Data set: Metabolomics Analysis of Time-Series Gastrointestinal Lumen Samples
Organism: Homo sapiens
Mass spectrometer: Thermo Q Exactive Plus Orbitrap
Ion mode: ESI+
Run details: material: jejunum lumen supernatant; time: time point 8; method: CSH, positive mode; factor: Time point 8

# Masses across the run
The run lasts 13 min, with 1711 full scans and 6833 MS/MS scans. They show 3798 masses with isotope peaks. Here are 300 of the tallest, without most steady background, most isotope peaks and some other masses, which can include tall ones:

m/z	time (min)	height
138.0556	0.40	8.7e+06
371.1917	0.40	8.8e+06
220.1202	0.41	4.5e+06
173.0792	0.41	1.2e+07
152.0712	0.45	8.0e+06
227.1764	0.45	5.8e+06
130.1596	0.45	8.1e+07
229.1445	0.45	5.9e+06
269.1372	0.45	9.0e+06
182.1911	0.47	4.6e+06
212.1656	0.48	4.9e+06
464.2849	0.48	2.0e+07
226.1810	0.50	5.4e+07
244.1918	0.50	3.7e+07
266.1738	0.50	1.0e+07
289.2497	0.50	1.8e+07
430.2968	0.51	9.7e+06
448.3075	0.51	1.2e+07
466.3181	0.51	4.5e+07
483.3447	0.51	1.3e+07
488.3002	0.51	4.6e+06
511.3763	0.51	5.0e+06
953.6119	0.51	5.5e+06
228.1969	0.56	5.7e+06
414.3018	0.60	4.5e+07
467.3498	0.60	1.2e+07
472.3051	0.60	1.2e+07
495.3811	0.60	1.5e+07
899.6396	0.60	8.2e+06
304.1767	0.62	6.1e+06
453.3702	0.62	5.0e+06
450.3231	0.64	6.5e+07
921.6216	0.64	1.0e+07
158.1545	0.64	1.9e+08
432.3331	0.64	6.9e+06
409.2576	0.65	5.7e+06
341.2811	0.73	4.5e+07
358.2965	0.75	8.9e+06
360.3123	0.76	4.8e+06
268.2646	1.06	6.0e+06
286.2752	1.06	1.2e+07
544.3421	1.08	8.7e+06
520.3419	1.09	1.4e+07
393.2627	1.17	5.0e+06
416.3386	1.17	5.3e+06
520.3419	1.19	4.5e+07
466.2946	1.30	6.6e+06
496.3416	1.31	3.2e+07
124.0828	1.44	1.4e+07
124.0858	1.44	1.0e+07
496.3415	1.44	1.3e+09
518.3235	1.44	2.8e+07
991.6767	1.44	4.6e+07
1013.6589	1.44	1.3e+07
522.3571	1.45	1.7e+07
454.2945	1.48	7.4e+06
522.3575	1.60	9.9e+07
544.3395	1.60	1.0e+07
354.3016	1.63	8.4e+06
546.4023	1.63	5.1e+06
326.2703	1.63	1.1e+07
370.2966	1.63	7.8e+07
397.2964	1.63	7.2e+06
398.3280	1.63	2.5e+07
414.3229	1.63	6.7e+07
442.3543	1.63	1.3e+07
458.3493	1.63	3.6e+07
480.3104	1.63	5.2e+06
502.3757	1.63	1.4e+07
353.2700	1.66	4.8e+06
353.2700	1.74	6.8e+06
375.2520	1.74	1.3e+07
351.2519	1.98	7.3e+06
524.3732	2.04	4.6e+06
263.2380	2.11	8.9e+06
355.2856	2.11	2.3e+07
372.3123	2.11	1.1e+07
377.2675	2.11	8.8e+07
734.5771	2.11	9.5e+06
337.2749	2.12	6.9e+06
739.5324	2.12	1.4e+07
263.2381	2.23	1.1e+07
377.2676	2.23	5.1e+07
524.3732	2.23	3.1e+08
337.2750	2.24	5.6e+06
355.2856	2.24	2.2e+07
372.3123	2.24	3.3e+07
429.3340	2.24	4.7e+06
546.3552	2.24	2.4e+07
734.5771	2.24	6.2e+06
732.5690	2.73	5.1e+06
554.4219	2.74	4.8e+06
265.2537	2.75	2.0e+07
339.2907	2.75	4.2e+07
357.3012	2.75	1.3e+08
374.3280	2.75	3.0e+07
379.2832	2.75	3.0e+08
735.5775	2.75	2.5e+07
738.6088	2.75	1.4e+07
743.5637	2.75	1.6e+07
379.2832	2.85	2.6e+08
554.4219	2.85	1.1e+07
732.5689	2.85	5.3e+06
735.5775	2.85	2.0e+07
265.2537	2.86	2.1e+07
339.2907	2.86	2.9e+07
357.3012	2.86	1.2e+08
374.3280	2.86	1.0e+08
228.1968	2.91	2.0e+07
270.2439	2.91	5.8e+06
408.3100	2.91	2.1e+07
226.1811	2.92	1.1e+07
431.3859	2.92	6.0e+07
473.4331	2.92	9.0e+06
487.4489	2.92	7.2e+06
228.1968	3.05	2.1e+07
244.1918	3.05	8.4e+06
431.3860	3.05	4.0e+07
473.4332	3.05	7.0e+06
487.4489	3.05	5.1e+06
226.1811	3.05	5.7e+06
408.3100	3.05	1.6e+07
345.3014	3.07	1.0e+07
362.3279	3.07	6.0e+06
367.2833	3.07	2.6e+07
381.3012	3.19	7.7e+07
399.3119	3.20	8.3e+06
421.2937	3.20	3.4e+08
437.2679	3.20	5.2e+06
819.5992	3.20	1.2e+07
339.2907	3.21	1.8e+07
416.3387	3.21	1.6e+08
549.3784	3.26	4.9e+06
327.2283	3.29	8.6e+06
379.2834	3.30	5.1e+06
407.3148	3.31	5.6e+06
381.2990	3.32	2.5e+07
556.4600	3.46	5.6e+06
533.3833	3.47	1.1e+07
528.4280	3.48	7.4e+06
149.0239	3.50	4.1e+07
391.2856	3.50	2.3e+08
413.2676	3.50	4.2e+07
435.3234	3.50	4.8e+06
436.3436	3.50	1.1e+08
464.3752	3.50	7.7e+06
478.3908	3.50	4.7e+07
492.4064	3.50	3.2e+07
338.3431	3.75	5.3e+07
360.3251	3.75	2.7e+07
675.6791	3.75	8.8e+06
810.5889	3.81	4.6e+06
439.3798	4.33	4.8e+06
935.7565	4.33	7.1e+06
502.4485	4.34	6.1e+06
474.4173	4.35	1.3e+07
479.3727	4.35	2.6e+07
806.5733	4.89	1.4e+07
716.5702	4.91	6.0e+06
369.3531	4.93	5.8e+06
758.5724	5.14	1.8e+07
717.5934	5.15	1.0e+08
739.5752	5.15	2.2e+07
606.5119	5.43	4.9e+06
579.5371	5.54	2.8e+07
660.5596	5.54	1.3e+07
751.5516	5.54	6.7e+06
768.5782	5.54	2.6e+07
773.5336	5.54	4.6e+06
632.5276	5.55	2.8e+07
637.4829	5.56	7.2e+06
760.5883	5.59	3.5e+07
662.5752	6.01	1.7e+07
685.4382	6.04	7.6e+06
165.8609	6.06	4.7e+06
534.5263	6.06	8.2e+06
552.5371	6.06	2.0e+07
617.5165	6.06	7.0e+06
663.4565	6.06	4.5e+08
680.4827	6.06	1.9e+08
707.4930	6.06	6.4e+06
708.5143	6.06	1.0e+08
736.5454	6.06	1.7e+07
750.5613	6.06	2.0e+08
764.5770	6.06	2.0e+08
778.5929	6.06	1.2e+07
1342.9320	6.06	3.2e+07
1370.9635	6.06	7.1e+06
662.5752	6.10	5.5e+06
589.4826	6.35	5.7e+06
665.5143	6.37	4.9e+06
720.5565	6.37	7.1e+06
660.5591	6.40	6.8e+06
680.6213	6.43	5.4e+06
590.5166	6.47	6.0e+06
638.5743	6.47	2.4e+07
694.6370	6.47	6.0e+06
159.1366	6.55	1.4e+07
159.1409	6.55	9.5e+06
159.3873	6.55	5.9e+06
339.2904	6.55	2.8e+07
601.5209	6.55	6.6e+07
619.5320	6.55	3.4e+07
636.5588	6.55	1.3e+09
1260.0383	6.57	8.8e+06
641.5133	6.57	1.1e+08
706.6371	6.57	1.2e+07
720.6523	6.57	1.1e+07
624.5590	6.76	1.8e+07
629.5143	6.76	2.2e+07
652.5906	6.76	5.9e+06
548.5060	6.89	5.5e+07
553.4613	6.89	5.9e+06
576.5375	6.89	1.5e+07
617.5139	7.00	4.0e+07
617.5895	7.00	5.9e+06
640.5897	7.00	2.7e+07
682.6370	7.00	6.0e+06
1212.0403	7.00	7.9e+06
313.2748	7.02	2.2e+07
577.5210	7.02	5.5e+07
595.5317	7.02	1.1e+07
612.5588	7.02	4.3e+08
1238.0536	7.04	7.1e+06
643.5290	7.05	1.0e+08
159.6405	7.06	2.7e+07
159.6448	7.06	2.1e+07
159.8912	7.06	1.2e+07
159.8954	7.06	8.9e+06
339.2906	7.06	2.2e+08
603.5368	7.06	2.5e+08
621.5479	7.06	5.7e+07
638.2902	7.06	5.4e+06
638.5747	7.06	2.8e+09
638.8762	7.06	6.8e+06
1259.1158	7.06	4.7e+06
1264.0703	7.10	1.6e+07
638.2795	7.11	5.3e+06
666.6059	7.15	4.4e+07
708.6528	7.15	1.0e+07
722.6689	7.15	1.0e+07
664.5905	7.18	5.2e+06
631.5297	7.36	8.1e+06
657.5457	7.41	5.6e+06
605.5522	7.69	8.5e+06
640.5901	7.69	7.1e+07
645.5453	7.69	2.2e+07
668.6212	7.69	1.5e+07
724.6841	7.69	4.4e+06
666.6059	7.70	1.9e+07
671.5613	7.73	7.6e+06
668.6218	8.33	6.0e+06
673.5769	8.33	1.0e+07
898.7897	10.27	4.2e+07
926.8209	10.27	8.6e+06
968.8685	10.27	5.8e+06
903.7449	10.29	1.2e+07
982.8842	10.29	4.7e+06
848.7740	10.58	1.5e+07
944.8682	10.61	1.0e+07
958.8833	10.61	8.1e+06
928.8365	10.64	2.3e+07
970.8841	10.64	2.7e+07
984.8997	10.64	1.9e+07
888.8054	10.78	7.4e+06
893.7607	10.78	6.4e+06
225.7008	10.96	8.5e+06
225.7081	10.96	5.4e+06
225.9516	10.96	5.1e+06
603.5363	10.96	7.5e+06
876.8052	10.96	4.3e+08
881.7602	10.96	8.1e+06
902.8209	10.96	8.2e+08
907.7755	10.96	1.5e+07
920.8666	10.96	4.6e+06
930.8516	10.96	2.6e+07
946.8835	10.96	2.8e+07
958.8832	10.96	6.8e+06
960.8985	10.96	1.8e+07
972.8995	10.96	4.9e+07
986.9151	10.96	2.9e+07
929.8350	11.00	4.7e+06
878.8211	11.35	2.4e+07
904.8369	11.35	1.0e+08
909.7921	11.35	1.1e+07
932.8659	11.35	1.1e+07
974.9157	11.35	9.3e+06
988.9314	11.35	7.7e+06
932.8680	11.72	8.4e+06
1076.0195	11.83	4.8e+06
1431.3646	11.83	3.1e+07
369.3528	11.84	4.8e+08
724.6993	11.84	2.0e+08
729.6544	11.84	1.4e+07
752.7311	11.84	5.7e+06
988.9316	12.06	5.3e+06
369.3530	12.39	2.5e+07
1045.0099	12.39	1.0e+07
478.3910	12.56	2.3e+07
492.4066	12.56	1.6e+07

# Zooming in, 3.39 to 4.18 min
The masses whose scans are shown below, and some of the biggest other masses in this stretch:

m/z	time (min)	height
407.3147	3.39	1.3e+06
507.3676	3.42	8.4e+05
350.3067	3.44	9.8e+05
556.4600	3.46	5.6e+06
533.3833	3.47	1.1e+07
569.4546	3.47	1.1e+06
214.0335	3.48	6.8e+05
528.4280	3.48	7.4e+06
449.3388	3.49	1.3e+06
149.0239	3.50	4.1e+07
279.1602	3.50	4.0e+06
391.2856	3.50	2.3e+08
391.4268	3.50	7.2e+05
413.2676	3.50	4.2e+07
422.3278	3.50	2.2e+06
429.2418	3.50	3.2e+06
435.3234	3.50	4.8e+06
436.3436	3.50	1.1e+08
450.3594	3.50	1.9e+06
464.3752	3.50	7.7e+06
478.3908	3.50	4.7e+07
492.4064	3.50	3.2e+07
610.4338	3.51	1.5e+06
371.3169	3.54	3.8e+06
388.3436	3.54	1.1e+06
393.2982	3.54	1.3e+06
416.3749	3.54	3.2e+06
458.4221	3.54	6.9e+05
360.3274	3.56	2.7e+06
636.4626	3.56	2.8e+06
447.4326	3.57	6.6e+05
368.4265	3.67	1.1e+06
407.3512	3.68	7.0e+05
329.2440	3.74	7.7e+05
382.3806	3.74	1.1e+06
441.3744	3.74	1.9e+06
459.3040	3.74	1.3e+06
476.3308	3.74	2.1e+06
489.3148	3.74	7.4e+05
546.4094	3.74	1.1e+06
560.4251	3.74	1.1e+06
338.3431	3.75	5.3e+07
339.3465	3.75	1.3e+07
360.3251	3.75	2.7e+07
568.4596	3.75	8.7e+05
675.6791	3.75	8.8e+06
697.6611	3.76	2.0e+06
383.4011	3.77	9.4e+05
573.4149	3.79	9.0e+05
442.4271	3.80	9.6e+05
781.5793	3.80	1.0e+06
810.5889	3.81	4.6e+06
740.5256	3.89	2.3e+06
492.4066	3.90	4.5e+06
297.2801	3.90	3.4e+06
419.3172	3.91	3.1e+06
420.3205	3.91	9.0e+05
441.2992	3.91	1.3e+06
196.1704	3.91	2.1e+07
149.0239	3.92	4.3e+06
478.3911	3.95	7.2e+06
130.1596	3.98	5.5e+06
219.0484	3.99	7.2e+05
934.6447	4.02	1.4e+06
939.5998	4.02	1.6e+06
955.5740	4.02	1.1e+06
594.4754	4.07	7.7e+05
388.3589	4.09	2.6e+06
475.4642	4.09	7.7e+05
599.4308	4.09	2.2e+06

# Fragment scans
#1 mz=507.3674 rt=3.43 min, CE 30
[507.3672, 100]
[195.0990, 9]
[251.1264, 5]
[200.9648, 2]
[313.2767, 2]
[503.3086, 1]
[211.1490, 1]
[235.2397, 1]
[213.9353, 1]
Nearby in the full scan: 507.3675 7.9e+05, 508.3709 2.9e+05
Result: Tentative composition C28H52NaO6+.
Peak formulas, by exact mass:
- 507.3672 = precursor
- 251.1264 = C12H20NaO4+
- 211.1490 = C16H19+
- 195.0990 = C9H16NaO3+

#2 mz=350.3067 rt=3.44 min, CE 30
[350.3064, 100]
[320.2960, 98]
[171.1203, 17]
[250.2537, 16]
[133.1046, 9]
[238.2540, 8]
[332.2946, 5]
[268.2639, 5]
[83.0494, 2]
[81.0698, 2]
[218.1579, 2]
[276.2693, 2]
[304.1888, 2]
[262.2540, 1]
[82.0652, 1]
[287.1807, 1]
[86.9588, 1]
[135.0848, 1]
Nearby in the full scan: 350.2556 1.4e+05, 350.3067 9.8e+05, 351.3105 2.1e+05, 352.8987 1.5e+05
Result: Composition C22H40NO2+; not identified further. (p = 0.94).
Peak formulas, by exact mass:
- 350.3064 = precursor
- 320.2960 = C21H38NO+ loss of CH2O
- 268.2639 = C17H34NO+ loss of C5H6O
- 250.2537 = C17H32N+ loss of C5H8O2
- 238.2540 = C16H32N+ loss of C6H8O2

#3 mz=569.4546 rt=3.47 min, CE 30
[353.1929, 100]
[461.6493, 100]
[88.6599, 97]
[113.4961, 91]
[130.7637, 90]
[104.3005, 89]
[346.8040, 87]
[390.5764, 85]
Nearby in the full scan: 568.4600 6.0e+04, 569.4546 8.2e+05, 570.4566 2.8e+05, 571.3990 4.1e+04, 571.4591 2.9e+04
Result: Composition C32H61N2O6+; not identified further. This ion alone may not settle the call. Much of the strong signal is not assigned to this ion.

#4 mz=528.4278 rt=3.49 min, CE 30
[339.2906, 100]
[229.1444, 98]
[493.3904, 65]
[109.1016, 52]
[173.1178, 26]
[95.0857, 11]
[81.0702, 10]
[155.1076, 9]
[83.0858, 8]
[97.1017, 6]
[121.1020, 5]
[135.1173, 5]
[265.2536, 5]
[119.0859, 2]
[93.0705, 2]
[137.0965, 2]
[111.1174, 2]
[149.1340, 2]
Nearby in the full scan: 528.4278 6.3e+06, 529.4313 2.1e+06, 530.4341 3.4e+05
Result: Likely formula C30H54O6 ([M+NH4]+, ion C30H58NO6+). (p = 1.00). Likely class: Glycerolipids.
Peak formulas, by exact mass:
- 493.3904 = C30H53O5+ loss of H2O + NH3
- 339.2906 = C21H39O3+ loss of C9H19NO3
- 265.2536 = C18H33O+
- 229.1444 = C12H21O4+
- 173.1178 = C9H17O3+
- 155.1076 = C9H15O2+
- 135.1173 = C10H15+
- 121.1020 = C9H13+
- 109.1016 = C8H13+
- 97.1017 = C7H13+
- 95.0857 = C7H11+
- 83.0858 = C6H11+
- 81.0702 = C6H9+

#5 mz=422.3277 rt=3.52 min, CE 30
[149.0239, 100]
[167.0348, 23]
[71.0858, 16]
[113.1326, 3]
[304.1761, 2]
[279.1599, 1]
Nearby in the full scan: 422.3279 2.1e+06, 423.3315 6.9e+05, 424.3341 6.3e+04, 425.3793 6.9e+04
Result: Likely formula C25H40O4 ([M+NH4]+, ion C25H44NO4+). (p = 0.94). Likely class: Benzene and substituted derivatives.
Peak formulas, by exact mass:
- 167.0348 = C8H7O4+
- 149.0239 = C8H5O3+
- 71.0858 = C5H11+

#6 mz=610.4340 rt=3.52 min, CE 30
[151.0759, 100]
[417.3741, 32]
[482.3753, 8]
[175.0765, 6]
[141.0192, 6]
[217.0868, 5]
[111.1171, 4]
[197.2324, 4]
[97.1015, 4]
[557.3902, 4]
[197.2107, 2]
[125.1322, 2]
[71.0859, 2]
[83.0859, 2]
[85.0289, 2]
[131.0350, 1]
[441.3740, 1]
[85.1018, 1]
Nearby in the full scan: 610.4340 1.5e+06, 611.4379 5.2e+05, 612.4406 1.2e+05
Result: Likely formula C34H56O8 ([M+NH4]+, ion C34H60NO8+). (p = 1.00). Likely class: Prenol lipids.
Chance of each structure for C34H56O8 [M+NH4]+:
- Cc1c(OC2OC(C(=O)O)C(O)C(O)C2O)cc2c(c1C)OC(C)(CCCC(C)CCCC(C)CCCC(C)C)CC2 (in silico) 0.18
- Cc1cc(OC2OC(C(=O)O)C(O)C(O)C2O)c(C)c2c1OC(C)(CCCC(C)CCCC(C)CCCC(C)C)CC2 (in silico) 0.03
- something else 0.79
Peak formulas, by exact mass:
- 417.3741 = C28H49O2+ loss of C6H11NO6
- 217.0868 = C13H13O3+
- 175.0765 = C11H11O2+
- 151.0759 = C9H11O2+
- 141.0192 = C6H5O4+
- 111.1171 = C8H15+

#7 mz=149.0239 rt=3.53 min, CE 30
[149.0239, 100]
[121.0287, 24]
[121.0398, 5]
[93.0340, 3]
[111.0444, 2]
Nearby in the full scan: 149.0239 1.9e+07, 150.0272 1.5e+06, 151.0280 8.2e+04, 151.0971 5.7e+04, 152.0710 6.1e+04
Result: Composition C8H5O3+; not identified further. Possibly formed in the source. (p = 1.00).
Peak formulas, by exact mass:
- 149.0239 = precursor
- 121.0287 = C7H5O2+ loss of CO
- 93.0340 = C6H5O+ loss of C2O2

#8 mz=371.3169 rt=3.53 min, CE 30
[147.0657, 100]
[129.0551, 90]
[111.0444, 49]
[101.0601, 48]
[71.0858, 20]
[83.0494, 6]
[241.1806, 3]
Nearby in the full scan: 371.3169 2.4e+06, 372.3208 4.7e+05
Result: Di(2-ethylhexyl) adipate, C22H42O4, [M+H]+, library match (level 2). SMILES C(CC)CC(CC)COC(=O)CCCCC(=O)OCC(CC)CCCC. Class: Lipids and lipid-like molecules > Fatty Acyls.
Peak formulas, by exact mass:
- 241.1806 = C14H25O3+ (piece *C(=O)CCCCC(=O)OCC(CC)CCCC)
- 147.0657 = C6H11O4+
- 129.0551 = C6H9O3+
- 111.0444 = C6H7O2+
- 101.0601 = C5H9O2+
- 71.0858 = C5H11+

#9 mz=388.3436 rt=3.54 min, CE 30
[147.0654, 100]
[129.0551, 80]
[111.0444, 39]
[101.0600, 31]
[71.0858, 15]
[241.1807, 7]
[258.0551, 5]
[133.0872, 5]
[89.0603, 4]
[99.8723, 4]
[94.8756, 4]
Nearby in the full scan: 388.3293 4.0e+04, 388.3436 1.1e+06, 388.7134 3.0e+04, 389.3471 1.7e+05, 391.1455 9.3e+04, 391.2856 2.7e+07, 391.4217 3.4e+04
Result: Elutes with scan 8, and the two masses fit one molecule, C22H42O4, as [M+H]+ there and [M+NH4]+ here. That would make the ion C22H46NO4+.
Peak formulas, by exact mass:
- 147.0654 = C6H11O4+
- 129.0551 = C6H9O3+
- 111.0444 = C6H7O2+
- 101.0600 = C5H9O2+
- 71.0858 = C5H11+

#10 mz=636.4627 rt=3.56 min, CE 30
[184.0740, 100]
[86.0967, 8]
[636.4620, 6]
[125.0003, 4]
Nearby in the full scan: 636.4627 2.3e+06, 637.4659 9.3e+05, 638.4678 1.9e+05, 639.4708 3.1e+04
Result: Lipid PC 25:0 (C33H66NO8P, [M+H]+); chains and positions are not fixed. (p = 0.98).
Peak formulas, by exact mass:
- 636.4620 = precursor
- 184.0740 = C5H15NO4P+
- 86.0967 = C5H12N+

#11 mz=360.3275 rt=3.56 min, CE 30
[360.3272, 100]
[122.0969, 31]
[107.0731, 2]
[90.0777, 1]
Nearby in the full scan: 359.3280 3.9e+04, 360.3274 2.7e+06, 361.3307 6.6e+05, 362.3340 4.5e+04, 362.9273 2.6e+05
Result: Likely formula C24H41NO ([M+H]+, ion C24H42NO+). (p = 0.96). Likely class: Benzene and substituted derivatives.
Chance of each structure for C24H41NO [M+H]+:
- N-(2,6-dimethylphenyl)hexadecanamide, CCCCCCCCCCCCCCCC(=O)Nc1c(C)cccc1C 0.10
- N-(4-ethylphenyl)hexadecanamide, CCCCCCCCCCCCCCCC(=O)Nc1ccc(CC)cc1 0.09
- something else 0.81
Peak formulas, by exact mass:
- 360.3272 = precursor
- 122.0969 = C8H12N+

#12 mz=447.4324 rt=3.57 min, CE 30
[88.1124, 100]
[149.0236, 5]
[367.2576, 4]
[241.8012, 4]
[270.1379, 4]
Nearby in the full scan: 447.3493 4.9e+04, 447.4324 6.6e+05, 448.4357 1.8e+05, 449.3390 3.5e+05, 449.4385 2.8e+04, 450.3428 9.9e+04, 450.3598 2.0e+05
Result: By mass alone: 88.1124 C5H14N+. Formula candidates: C29H55N2O+, score 0.69. If right, neutral C29H54N2O, [M+H]+. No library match.

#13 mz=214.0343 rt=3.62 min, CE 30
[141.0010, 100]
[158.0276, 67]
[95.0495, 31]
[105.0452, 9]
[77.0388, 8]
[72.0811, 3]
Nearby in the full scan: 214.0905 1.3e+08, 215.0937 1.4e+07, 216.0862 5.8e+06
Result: Formula candidates: C9H9FNO2S+, score 0.09. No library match. The spectrum may be mixed.

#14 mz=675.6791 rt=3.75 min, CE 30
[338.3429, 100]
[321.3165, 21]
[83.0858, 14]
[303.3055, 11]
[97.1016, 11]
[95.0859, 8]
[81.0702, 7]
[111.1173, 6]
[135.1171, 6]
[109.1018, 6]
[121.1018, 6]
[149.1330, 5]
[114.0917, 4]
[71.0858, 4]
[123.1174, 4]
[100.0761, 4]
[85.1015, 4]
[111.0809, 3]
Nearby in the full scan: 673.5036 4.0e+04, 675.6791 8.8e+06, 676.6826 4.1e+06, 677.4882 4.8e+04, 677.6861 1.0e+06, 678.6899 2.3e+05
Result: Composition C44H87N2O2+; not identified further. (p = 0.99). Likely class: Fatty Acyls.
Peak formulas, by exact mass:
- 338.3429 = C22H44NO+
- 321.3165 = C22H41O+
- 303.3055 = C22H39+
- 149.1330 = C11H17+
- 135.1171 = C10H15+
- 121.1018 = C9H13+
- 114.0917 = C6H12NO+
- 111.1173 = C8H15+
- 109.1018 = C8H13+
- 97.1016 = C7H13+
- 95.0859 = C7H11+
- 83.0858 = C6H11+
- 81.0702 = C6H9+
- 71.0858 = C5H11+

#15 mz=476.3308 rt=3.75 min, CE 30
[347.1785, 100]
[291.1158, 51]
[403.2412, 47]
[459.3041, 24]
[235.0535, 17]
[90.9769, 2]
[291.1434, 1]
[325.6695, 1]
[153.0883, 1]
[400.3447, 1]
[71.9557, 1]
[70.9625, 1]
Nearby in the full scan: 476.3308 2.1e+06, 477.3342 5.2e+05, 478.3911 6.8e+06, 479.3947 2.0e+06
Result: Tentatively bis(2,4-ditert-butylphenyl) hydrogen phosphite, CC(C)(C)c1ccc(OP(O)Oc2ccc(C(C)(C)C)cc2C(C)(C)C)c(C(C)(C)C)c1 (C28H43O3P, [M+NH4]+). (p = 0.57). Likely class: Benzene and substituted derivatives.
Chance of each structure for C28H43O3P [M+NH4]+:
- bis(2,4-ditert-butylphenyl) hydrogen phosphite, CC(C)(C)c1ccc(OP(O)Oc2ccc(C(C)(C)C)cc2C(C)(C)C)c(C(C)(C)C)c1 0.57
- something else 0.43
Peak formulas, by exact mass:
- 459.3041 = C28H44O3P+ loss of NH3
- 403.2412 = C24H36O3P+ loss of C4H11N
- 347.1785 = C20H28O3P+ loss of C8H19N
- 291.1158 = C16H20O3P+ loss of C12H27N
- 235.0535 = C12H12O3P+

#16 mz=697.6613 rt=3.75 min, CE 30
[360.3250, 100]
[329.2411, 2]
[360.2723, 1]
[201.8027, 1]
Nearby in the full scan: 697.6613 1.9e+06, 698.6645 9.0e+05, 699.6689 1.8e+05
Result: Composition C44H86N2NaO2+; not identified further. This ion alone may not settle the call. (p = 0.97).
Peak formulas, by exact mass:
- 360.3250 = C22H43NNaO+

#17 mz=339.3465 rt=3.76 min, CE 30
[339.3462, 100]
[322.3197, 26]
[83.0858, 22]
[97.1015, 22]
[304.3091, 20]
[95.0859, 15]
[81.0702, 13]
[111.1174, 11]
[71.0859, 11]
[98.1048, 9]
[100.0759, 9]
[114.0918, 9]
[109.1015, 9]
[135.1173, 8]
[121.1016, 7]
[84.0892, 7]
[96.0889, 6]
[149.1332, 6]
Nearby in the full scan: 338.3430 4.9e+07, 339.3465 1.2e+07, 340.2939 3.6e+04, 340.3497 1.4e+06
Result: Composition C22H44NO+; not identified further. The selected precursor is its M+1 isotope peak. (p = 0.98)

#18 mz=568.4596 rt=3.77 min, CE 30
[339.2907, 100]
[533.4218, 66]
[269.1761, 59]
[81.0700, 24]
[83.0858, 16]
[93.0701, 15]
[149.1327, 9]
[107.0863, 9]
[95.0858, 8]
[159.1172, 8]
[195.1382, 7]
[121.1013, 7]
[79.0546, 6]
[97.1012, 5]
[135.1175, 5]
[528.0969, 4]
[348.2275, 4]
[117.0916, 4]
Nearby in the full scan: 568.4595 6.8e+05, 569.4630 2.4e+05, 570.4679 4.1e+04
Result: Tentative composition C33H62NO6+.
Peak formulas, by exact mass:
- 533.4218 = C33H57O5+ loss of H2O + NH3
- 339.2907 = C21H39O3+
- 269.1761 = C15H25O4+
- 195.1382 = C12H19O2+
- 159.1172 = C12H15+
- 149.1327 = C11H17+
- 135.1175 = C10H15+
- 121.1013 = C9H13+
- 107.0863 = C8H11+
- 97.1012 = C7H13+
- 95.0858 = C7H11+
- 93.0701 = C7H9+
- 83.0858 = C6H11+
- 81.0700 = C6H9+
- 79.0546 = C6H7+

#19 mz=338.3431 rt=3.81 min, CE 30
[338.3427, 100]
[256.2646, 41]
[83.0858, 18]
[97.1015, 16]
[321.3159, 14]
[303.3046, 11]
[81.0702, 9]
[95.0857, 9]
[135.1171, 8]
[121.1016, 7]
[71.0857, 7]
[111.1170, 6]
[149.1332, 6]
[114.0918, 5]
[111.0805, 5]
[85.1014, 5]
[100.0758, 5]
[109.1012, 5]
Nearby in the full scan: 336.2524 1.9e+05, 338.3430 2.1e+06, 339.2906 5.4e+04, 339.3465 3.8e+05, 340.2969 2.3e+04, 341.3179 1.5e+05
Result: Composition C22H44NO+; not identified further. Possibly formed in the source. (p = 1.00).
Peak formulas, by exact mass:
- 338.3427 = precursor
- 321.3159 = C22H41O+ loss of NH3
- 256.2646 = C16H34NO+ loss of C6H10
- 149.1332 = C11H17+
- 135.1171 = C10H15+
- 121.1016 = C9H13+
- 114.0918 = C6H12NO+
- 111.1170 = C8H15+
- 111.0805 = C7H11O+
- 109.1012 = C8H13+
- 100.0758 = C5H10NO+
- 97.1015 = C7H13+
- 95.0857 = C7H11+
- 85.1014 = C6H13+
- 83.0858 = C6H11+
- 81.0702 = C6H9+
- 71.0857 = C5H11+

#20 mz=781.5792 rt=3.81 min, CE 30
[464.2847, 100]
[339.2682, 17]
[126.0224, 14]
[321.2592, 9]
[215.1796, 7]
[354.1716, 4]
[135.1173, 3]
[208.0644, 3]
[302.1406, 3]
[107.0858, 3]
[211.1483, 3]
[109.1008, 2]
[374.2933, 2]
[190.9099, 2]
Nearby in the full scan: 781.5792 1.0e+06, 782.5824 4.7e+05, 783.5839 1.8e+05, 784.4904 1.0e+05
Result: Likely formula C44H77NO7S ([M+NH4]+, ion C44H81N2O7S+). (p = 0.76).
Chance of each structure for C44H77NO7S [M+NH4]+:
- CCCCCCCCC=CCCCCCCCC(=O)OC1CCC2(C)C(CCC3C2CC(O)C2(C)C(C(C)CCC(=O)NCCS(=O)(=O)O)CCC32)C1 0.45
- CCCCCCCCC=CCCCCCCCC(=O)OC1CCC2(C)C(C1)CC(O)C1C2CCC2(C)C(C(C)CCC(=O)NCCS(=O)(=O)O)CCC12 (in silico) 0.06
- something else 0.49
Peak formulas, by exact mass:
- 464.2847 = C26H42NO4S+
- 321.2592 = C24H33+
- 215.1796 = C16H23+
- 126.0224 = C2H8NO3S+

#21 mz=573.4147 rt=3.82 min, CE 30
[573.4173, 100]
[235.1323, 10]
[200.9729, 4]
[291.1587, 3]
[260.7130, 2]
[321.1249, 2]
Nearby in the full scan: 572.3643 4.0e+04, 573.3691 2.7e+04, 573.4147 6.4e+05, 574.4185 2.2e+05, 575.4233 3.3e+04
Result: Composition C33H58NaO6+; not identified further. This ion alone may not settle the call.

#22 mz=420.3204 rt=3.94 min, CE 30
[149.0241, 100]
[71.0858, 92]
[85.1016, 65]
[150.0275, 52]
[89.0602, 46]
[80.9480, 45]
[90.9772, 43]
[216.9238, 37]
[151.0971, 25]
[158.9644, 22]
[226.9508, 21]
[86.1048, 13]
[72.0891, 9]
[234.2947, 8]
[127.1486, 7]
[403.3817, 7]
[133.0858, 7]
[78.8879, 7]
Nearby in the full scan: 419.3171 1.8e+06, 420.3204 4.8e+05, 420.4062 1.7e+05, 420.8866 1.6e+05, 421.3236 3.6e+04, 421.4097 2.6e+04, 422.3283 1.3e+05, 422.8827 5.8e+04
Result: By mass alone: 151.0971 C6H15O4+, 127.1486 C9H19+, 89.0602 C4H9O2+, 85.1016 C6H13+, 71.0858 C5H11+. No confident formula. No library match.

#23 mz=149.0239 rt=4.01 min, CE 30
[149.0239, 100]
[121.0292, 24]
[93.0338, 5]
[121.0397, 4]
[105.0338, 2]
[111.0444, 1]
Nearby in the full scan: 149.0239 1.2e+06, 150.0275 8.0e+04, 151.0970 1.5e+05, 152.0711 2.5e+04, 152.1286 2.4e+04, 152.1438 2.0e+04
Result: Composition C8H5O3+; not identified further. Possibly formed in the source. (p = 1.00).
Peak formulas, by exact mass:
- 149.0239 = precursor
- 121.0292 = C7H5O2+ loss of CO
- 105.0338 = C7H5O+ loss of CO2
- 93.0338 = C6H5O+ loss of C2O2

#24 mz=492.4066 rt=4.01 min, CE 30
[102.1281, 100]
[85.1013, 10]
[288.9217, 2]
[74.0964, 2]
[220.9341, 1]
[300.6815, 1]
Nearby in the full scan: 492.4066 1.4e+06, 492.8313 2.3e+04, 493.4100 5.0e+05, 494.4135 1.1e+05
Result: Tentative composition C30H54NO4+. (p = 0.66).
Peak formulas, by exact mass:
- 102.1281 = C6H16N+
- 85.1013 = C6H13+

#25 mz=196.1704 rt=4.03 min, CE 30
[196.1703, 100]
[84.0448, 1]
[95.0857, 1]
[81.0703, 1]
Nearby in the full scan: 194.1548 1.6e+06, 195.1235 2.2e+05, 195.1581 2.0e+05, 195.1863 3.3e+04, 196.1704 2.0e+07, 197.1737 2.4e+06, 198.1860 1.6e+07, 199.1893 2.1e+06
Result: Composition C12H22NO+; not identified further. (p = 1.00).
Peak formulas, by exact mass:
- 196.1703 = precursor
- 95.0857 = C7H11+ loss of C5H11NO
- 84.0448 = C4H6NO+ loss of C8H16
- 81.0703 = C6H9+ loss of C6H13NO

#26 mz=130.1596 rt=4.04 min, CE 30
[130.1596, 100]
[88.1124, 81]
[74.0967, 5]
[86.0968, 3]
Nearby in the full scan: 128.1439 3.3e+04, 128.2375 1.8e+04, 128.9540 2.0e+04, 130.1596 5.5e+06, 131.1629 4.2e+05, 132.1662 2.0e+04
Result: Composition C8H20N+; not identified further. (p = 1.00). Likely class: Organonitrogen compounds.
Peak formulas, by exact mass:
- 130.1596 = precursor
- 88.1124 = C5H14N+ loss of C3H6
- 74.0967 = C4H12N+ loss of C4H8

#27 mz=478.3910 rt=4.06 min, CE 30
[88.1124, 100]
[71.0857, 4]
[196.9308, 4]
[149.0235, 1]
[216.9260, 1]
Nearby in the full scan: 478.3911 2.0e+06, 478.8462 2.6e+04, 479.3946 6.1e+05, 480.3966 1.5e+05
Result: Tentative composition C29H52NO4+. (p = 0.74).
Peak formulas, by exact mass:
- 88.1124 = C5H14N+
- 71.0857 = C5H11+

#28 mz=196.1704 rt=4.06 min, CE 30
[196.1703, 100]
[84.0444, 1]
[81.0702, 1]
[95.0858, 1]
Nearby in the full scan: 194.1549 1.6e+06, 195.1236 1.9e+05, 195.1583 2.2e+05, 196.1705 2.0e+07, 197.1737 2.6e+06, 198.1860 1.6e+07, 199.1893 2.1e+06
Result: Composition C12H22NO+; not identified further. (p = 1.00).
Peak formulas, by exact mass:
- 196.1703 = precursor
- 95.0858 = C7H11+ loss of C5H11NO
- 84.0444 = C4H6NO+ loss of C8H16
- 81.0702 = C6H9+ loss of C6H13NO

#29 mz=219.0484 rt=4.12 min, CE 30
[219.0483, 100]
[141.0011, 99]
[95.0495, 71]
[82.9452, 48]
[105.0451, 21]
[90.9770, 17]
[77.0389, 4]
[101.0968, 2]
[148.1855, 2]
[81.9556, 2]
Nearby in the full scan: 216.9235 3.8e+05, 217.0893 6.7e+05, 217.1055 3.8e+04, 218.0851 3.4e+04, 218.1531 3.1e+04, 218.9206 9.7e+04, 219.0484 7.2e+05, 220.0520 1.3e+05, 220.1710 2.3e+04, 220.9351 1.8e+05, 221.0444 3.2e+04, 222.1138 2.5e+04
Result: C12H10O2S, seen as [M+H]+; assigned to Diphenylsulfone, O=S(=O)(c1ccccc1)c1ccccc1. (p = 0.91). Likely class: Benzene and substituted derivatives.
Chance of each structure for C12H10O2S [M+H]+:
- Diphenylsulfone, O=S(=O)(c1ccccc1)c1ccccc1 0.91
- something else 0.09
Peak formulas, by exact mass:
- 219.0483 = precursor
- 141.0011 = C6H5O2S+ (piece *S(=O)(=O)c1ccccc1)
- 95.0495 = C6H7O+ loss of C6H4OS
- 77.0389 = C6H5+ phenyl

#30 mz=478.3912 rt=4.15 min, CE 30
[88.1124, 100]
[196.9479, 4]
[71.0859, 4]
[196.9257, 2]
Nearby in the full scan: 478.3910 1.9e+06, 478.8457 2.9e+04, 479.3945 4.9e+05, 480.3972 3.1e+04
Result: Composition C29H52NO4+; not identified further. (p = 0.93). Likely class: Steroids and steroid derivatives.
Peak formulas, by exact mass:
- 88.1124 = C5H14N+

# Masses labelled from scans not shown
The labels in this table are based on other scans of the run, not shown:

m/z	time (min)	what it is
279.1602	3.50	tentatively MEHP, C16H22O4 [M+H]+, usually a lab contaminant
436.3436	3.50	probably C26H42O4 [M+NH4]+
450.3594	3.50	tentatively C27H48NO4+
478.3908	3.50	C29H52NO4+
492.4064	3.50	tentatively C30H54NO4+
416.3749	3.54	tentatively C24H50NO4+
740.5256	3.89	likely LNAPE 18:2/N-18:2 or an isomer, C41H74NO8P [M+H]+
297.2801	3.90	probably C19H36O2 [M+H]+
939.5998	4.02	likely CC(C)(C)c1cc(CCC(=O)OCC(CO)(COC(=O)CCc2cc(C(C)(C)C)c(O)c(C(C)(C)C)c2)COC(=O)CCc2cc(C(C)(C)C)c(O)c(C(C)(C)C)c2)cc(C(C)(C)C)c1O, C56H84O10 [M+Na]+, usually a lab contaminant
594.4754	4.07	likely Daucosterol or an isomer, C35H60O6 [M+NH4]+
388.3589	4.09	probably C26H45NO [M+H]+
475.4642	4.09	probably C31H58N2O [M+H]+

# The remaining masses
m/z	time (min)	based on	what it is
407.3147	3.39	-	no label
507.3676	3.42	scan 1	tentatively C28H52NaO6+
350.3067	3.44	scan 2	C22H40NO2+
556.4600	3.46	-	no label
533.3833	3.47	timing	probably [M+Na]+ of the molecule that gives 528.4280 (C30H54O6)
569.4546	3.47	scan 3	probably C32H61N2O6+ (the spectrum may be mixed)
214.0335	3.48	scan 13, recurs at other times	no label (perhaps background, or a peak's tail)
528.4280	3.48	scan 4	probably C30H54O6 [M+NH4]+
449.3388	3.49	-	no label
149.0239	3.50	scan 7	C8H5O3+
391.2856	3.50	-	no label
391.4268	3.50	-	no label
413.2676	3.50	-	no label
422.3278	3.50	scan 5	probably C25H40O4 [M+NH4]+
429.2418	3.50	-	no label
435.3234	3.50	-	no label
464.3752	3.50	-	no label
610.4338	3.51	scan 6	probably C34H56O8 [M+NH4]+
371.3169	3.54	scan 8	putatively Di(2-ethylhexyl) adipate, C22H42O4 [M+H]+, usually a lab contaminant
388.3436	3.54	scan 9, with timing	probably [M+NH4]+ of the molecule that gives 371.3169 (putatively Di(2-ethylhexyl) adipate), usually a lab contaminant
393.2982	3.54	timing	probably [M+Na]+ of the molecule that gives 371.3169 (putatively Di(2-ethylhexyl) adipate), usually a lab contaminant
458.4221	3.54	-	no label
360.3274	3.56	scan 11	probably C24H41NO [M+H]+
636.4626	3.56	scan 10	PC 25:0, C33H66NO8P [M+H]+
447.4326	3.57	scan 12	no label
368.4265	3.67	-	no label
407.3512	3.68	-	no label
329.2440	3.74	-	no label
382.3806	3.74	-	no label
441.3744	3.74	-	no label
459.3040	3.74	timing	probably [M+H]+ of the molecule that gives 476.3308 (C28H43O3P), usually a lab contaminant
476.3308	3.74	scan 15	tentatively bis(2,4-ditert-butylphenyl) hydrogen phosphite, C28H43O3P [M+NH4]+, usually a lab contaminant
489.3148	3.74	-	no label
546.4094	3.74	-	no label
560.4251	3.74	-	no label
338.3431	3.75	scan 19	C22H44NO+, which with 360.3251, 675.6791 and 697.6611 fits [M+H]+ of C22H43NO
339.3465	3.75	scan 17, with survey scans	probably an isotope peak of 338.3431
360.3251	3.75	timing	probably [M+Na]+ of the molecule that gives 338.3431 (C22H43NO)
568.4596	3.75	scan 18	tentatively C33H62NO6+
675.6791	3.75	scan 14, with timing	probably [2M+H]+ of the molecule that gives 338.3431 (C22H43NO)
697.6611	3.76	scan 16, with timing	probably [2M+Na]+ of the molecule that gives 338.3431 (C22H43NO)
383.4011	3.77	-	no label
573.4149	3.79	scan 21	probably C33H58NaO6+
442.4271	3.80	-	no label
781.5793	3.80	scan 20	probably C44H77NO7S [M+NH4]+
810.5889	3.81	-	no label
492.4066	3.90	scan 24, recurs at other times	tentatively C30H54NO4+ (perhaps background, or a peak's tail)
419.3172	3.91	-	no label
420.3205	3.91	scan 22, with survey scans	probably an isotope peak of 419.3172
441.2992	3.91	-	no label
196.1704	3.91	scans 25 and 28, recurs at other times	C12H22NO+ (perhaps background, or a peak's tail)
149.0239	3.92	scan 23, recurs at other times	C8H5O3+ (perhaps background, or a peak's tail)
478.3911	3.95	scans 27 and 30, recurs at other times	tentatively C29H52NO4+ (perhaps background, or a peak's tail)
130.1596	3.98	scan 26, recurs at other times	C8H20N+ (perhaps background, or a peak's tail)
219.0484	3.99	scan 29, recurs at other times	Diphenylsulfone, C12H10O2S [M+H]+, usually a lab contaminant (perhaps background, or a peak's tail)
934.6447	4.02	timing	probably [M+NH4]+ of the molecule that gives 939.5998 (C56H84O10), usually a lab contaminant
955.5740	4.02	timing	probably [M+K]+ of the molecule that gives 939.5998 (C56H84O10), usually a lab contaminant
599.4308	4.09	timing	probably [M+Na]+ of the molecule that gives 594.4754 (likely Daucosterol or an isomer)

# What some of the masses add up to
- At 3.48 min, 2 masses probably come from one molecule, C30H54O6: 528.4280 [M+NH4]+ and 533.3833 [M+Na]+.
- At 3.54 min, 3 masses probably come from one molecule, putatively Di(2-ethylhexyl) adipate (C22H42O4), usually a lab contaminant: 371.3169 [M+H]+, 393.2982 [M+Na]+ and 388.3436 [M+NH4]+.
- At 3.74 min, 2 masses probably come from one molecule, tentatively bis(2,4-ditert-butylphenyl) hydrogen phosphite (C28H43O3P), usually a lab contaminant: 476.3308 [M+NH4]+ and 459.3040 [M+H]+.
- At 3.75 min, 4 masses probably come from one molecule, C22H43NO: 338.3431 [M+H]+, 360.3251 [M+Na]+, 675.6791 [2M+H]+ and 697.6611 [2M+Na]+.
- At 4.02 min, 3 masses probably come from one molecule, likely CC(C)(C)c1cc(CCC(=O)OCC(CO)(COC(=O)CCc2cc(C(C)(C)C)c(O)c(C(C)(C)C)c2)COC(=O)CCc2cc(C(C)(C)C)c(O)c(C(C)(C)C)c2)cc(C(C)(C)C)c1O (C56H84O10), usually a lab contaminant: 939.5998 [M+Na]+, 934.6447 [M+NH4]+ and 955.5740 [M+K]+.
- At 4.07 min, 2 masses probably come from one molecule, likely Daucosterol or an isomer (C35H60O6): 594.4754 [M+NH4]+ and 599.4308 [M+Na]+.